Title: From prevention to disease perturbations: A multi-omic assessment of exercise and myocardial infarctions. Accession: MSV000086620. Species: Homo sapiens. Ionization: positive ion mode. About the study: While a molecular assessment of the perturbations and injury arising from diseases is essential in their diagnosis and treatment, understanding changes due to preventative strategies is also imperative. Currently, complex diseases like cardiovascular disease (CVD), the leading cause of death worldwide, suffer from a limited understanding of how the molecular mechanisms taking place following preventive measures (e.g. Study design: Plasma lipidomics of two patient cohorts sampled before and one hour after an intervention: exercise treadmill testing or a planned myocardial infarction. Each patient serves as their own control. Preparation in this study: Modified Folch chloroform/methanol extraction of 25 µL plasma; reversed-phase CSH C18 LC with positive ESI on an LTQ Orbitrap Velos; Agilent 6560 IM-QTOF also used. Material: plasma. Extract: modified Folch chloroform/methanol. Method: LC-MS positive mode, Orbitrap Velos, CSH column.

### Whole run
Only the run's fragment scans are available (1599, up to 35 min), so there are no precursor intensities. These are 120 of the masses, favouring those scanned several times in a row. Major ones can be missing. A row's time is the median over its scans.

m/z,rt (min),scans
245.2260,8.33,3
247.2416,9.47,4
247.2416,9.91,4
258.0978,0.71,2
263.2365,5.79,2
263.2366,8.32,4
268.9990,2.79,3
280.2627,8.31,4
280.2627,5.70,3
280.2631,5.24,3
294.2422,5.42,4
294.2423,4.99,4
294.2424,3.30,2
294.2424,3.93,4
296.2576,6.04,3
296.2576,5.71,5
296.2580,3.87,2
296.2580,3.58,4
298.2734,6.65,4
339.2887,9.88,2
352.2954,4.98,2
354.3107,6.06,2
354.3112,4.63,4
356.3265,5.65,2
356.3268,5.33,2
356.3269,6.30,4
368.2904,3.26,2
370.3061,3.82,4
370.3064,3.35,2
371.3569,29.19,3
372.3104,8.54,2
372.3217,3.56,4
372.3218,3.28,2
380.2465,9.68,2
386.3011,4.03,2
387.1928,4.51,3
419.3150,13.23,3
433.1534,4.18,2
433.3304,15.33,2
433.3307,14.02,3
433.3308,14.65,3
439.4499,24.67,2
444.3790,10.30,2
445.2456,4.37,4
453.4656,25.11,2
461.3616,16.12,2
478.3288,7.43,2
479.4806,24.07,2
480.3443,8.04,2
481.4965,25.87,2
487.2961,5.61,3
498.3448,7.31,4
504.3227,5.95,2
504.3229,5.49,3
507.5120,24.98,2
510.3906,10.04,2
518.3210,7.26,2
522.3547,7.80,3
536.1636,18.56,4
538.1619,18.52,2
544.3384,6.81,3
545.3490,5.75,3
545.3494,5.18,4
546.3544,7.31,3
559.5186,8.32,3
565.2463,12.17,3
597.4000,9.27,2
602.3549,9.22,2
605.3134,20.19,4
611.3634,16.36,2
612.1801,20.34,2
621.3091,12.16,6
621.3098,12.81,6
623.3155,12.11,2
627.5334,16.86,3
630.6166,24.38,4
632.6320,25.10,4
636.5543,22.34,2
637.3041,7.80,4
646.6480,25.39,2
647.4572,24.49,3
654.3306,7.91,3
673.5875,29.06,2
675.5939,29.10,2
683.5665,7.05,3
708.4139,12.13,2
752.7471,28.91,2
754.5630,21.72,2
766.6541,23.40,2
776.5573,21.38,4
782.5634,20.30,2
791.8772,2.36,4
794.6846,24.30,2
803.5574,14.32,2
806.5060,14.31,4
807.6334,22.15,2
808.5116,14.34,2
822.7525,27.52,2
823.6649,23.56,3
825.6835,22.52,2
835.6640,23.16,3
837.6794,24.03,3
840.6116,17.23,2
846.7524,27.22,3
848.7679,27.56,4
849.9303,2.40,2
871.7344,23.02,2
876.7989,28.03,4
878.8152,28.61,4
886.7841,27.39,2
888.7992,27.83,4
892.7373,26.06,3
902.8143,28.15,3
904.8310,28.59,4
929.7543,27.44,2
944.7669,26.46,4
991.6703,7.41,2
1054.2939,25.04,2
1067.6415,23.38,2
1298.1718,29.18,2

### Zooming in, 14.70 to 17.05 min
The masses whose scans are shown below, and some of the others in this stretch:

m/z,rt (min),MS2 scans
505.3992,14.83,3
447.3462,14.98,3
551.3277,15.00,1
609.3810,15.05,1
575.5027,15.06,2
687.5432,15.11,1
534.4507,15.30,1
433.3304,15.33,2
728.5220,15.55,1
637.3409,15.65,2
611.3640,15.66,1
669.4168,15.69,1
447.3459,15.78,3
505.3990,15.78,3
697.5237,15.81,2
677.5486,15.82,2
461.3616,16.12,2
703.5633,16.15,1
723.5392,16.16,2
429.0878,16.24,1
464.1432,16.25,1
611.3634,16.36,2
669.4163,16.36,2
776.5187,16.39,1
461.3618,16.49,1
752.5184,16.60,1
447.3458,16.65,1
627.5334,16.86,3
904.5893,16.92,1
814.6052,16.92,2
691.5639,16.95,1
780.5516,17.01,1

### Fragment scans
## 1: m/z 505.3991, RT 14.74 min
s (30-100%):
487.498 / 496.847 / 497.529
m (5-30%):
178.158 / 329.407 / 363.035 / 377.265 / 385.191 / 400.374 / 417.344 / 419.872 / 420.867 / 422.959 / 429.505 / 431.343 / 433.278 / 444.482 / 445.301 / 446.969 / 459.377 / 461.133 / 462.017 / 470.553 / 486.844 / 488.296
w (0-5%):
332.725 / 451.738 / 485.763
Best ion formula, uncertain: C30H53N2O4+. A better scan would help confirm this.

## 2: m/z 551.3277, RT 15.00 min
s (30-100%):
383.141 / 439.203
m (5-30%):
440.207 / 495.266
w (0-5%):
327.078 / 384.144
Ion C34H48O4P+, likely [M+H]+ of C34H47O4P; structure open. Confidence 0.89.
Chance of each structure for C34H47O4P [M+H]+:
  bis(2,4-ditert-butylphenyl) phenyl phosphate, CC(C)(C)c1ccc(OP(=O)(Oc2ccccc2)Oc2ccc(C(C)(C)C)cc2C(C)(C)C)c(C(C)(C)C)c1: 0.54
  none of these: 0.46
Peak assignments:
  383.141 = C22H24O4P+
  439.203 = C26H32O4P+
  495.266 = C30H40O4P+

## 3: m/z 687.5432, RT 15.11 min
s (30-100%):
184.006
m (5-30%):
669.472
Ion formula C38H76N2O6P+; adduct and structure open. A better scan would help confirm this.

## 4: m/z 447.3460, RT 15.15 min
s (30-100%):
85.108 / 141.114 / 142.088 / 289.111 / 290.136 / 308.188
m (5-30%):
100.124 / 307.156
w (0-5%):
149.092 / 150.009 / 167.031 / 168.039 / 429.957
Best ion formula, uncertain: C28H47O4+. A better scan would help confirm this. Much of the strong signal is not assigned to this ion.

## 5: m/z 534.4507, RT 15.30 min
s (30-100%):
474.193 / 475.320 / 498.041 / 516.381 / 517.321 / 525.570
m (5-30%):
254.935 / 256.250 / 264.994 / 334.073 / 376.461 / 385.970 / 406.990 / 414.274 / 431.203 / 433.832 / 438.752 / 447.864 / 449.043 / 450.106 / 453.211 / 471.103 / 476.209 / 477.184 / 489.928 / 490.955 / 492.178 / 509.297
Best ion formula, uncertain: C33H60NO4+. A better scan would help confirm this. Much of the strong signal is not assigned to this ion.

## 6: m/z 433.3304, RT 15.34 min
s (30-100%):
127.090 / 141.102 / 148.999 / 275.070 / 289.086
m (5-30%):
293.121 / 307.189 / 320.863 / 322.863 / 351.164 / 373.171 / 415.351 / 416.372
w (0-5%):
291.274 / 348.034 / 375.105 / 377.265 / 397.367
Best ion formula, uncertain: C27H45O4+. A better scan would help confirm this. Much of the strong signal is not assigned to this ion.

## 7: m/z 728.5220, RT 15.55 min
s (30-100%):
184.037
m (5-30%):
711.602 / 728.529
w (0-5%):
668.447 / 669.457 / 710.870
Ion C40H75NO8P+, likely [M+H]+ of C40H74NO8P; structure open. Confidence 0.75. Class: Glycerophospholipids. A better scan would help confirm this.
Peak assignments:
  184.037 = C4H11NO5P+
  728.529 = precursor

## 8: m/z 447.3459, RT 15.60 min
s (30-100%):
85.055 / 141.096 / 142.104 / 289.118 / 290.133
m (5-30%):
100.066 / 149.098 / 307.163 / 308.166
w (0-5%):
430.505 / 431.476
Best ion formula, uncertain: C28H47O4+. A better scan would help confirm this. Much of the strong signal is not assigned to this ion.

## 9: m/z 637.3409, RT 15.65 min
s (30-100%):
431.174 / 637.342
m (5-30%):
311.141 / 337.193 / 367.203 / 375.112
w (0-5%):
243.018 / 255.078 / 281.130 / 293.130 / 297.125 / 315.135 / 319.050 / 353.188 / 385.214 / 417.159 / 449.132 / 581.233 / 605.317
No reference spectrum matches. Ranked ion formulas (unconfirmed): C34H55O7P2+ 0.57. The first would be C34H54O7P2 as [M+H]+. Assuming C34H55O7P2+: fragments: 431.174 C20H33O6P2+, 375.112 C16H25O6P2+, 367.203 C20H32O4P+, 353.188 C19H30O4P+, 337.193 C19H30O3P+, 311.141 C16H24O4P+, 281.130 C15H22O3P+, 255.078 C12H16O4P+.

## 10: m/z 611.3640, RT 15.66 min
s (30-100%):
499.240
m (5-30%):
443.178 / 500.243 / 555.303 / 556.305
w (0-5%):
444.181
Best ion formula, uncertain: C40H52O3P+. Confidence 0.66.
Chance of each structure for C40H51O3P [M+H]+:
  CC(C)(C)c1ccc(OP(Oc2ccc(-c3ccccc3)cc2)Oc2ccc(C(C)(C)C)cc2C(C)(C)C)c(C(C)(C)C)c1 (in silico): 0.10
  none of these: 0.90
Peak assignments:
  443.178 = C28H28O3P+
  499.240 = C32H36O3P+
  555.303 = C36H44O3P+

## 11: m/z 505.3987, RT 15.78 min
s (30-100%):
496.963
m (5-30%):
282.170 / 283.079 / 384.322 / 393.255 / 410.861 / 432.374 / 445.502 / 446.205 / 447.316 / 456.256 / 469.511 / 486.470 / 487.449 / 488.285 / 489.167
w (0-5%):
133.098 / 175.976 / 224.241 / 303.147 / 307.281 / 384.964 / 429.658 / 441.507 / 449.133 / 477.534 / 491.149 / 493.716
Likely siloxane background ion. A better scan would help confirm this. Confidence 0.93.

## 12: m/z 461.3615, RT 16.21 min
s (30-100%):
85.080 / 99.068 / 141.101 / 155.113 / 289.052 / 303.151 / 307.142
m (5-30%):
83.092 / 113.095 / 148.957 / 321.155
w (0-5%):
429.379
Ion formula C29H49O4+; adduct and structure open. A better scan would help confirm this. Much of the strong signal is not assigned to this ion.

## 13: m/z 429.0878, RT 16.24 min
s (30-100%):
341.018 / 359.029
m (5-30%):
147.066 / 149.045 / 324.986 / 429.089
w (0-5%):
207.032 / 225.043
Likely siloxane background ion. Confidence 0.95.

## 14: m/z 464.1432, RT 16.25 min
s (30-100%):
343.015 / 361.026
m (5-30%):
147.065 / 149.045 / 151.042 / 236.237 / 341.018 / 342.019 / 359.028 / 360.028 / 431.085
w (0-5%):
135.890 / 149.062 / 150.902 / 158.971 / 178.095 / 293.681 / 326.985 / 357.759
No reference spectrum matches. No formula scored well. By mass alone: 149.045 C5H9O5+, 147.065 C6H11O4+.

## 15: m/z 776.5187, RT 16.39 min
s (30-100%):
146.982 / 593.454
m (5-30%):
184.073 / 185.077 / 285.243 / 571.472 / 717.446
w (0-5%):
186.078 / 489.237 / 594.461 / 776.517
A weak lead: PC 34:4, C42H76NO8P, [M+Na]+. Confidence 0.53.
Peak assignments:
  146.982 = C2H5NaO4P+
  285.243 = C17H33O3+
  489.237 = C25H39NaO6P+
  571.472 = C37H63O4+
  717.446 = C39H67NaO8P+
  776.517 = precursor

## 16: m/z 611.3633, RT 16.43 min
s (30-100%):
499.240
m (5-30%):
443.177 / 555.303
Best ion formula, uncertain: C40H52O3P+. Confidence 0.66. Class: Benzene and substituted derivatives.
Chance of each structure for C40H51O3P [M+H]+:
  CC(C)(C)c1ccc(OP(Oc2ccc(-c3ccccc3)cc2)Oc2ccc(C(C)(C)C)cc2C(C)(C)C)c(C(C)(C)C)c1 (in silico): 0.10
  none of these: 0.90
Peak assignments:
  443.177 = C28H28O3P+
  499.240 = C32H36O3P+
  555.303 = C36H44O3P+

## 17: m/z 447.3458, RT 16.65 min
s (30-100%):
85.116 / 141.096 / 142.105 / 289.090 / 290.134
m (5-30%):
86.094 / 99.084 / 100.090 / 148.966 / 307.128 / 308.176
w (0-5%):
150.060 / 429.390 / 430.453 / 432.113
Best ion formula, uncertain: C28H47O4+. A better scan would help confirm this. Much of the strong signal is not assigned to this ion.

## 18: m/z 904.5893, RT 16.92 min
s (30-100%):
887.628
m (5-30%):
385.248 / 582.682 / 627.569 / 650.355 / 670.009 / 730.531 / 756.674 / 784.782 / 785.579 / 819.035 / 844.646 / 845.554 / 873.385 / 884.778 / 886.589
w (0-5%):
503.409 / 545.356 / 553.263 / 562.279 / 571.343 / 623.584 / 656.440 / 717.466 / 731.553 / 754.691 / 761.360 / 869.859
Best ion formula, uncertain: C47H87NO13P+. Much of the strong signal is not assigned to this ion.

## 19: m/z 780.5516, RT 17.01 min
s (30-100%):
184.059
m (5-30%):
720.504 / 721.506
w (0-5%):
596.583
Best ion formula, uncertain: C44H79NO8P+. A better scan would help confirm this.

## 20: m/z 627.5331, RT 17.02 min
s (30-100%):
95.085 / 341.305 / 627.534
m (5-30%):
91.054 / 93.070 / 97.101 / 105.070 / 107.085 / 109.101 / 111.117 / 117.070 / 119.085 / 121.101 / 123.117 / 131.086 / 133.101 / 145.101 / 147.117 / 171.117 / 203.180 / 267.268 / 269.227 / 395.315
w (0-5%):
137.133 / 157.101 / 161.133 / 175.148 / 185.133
Best ion formula, uncertain: C41H71O4+.
Peak assignments:
  91.054 = C7H7+
  93.070 = C7H9+
  95.085 = C7H11+
  97.101 = C7H13+
  105.070 = C8H9+
  107.085 = C8H11+
  109.101 = C8H13+
  111.117 = C8H15+
  117.070 = C9H9+
  119.085 = C9H11+
  121.101 = C9H13+
  123.117 = C9H15+
  131.086 = C10H11+
  133.101 = C10H13+
  137.133 = C10H17+
  145.101 = C11H13+
  147.117 = C11H15+
  157.101 = C12H13+
  161.133 = C12H17+
  171.117 = C13H15+
  175.148 = C13H19+
  203.180 = C15H23+
  267.268 = C18H35O+
  269.227 = C20H29+
  341.305 = C21H41O3+
  395.315 = C24H43O4+
  627.534 = precursor

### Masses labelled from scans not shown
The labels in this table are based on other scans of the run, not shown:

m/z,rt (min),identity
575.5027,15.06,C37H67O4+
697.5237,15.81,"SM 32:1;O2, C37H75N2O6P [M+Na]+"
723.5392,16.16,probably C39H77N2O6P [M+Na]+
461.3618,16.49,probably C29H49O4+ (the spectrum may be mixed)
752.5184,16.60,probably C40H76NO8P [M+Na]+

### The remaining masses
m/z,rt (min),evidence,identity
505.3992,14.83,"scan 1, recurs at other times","tentatively C30H53N2O4+ (perhaps background, or a peak's tail)"
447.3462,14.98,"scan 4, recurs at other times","tentatively C28H47O4+ (the spectrum may be mixed) (perhaps background, or a peak's tail)"
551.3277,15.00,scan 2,probably C34H47O4P [M+H]+
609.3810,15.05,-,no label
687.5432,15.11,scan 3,probably C38H76N2O6P+
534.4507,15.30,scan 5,tentatively C33H60NO4+ (the spectrum may be mixed)
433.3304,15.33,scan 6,tentatively C27H45O4+ (the spectrum may be mixed)
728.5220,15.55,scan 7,probably C40H74NO8P [M+H]+
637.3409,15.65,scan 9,no label
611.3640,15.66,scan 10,tentatively C40H52O3P+
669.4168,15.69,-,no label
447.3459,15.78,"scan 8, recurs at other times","tentatively C28H47O4+ (the spectrum may be mixed) (perhaps background, or a peak's tail)"
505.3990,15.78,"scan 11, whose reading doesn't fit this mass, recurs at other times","no label (perhaps background, or a peak's tail)"
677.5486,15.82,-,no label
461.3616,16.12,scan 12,probably C29H49O4+ (the spectrum may be mixed)
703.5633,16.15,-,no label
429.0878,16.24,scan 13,probably a siloxane background ion
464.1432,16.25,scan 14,no label
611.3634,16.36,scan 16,tentatively C40H52O3P+
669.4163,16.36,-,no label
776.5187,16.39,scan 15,"tentatively PC 34:4, C42H76NO8P [M+Na]+"
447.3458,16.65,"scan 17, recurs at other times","tentatively C28H47O4+ (the spectrum may be mixed) (perhaps background, or a peak's tail)"
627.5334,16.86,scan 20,tentatively C41H71O4+
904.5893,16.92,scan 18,tentatively C47H87NO13P+ (the spectrum may be mixed)
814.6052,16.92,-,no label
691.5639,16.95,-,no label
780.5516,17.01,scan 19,tentatively C44H79NO8P+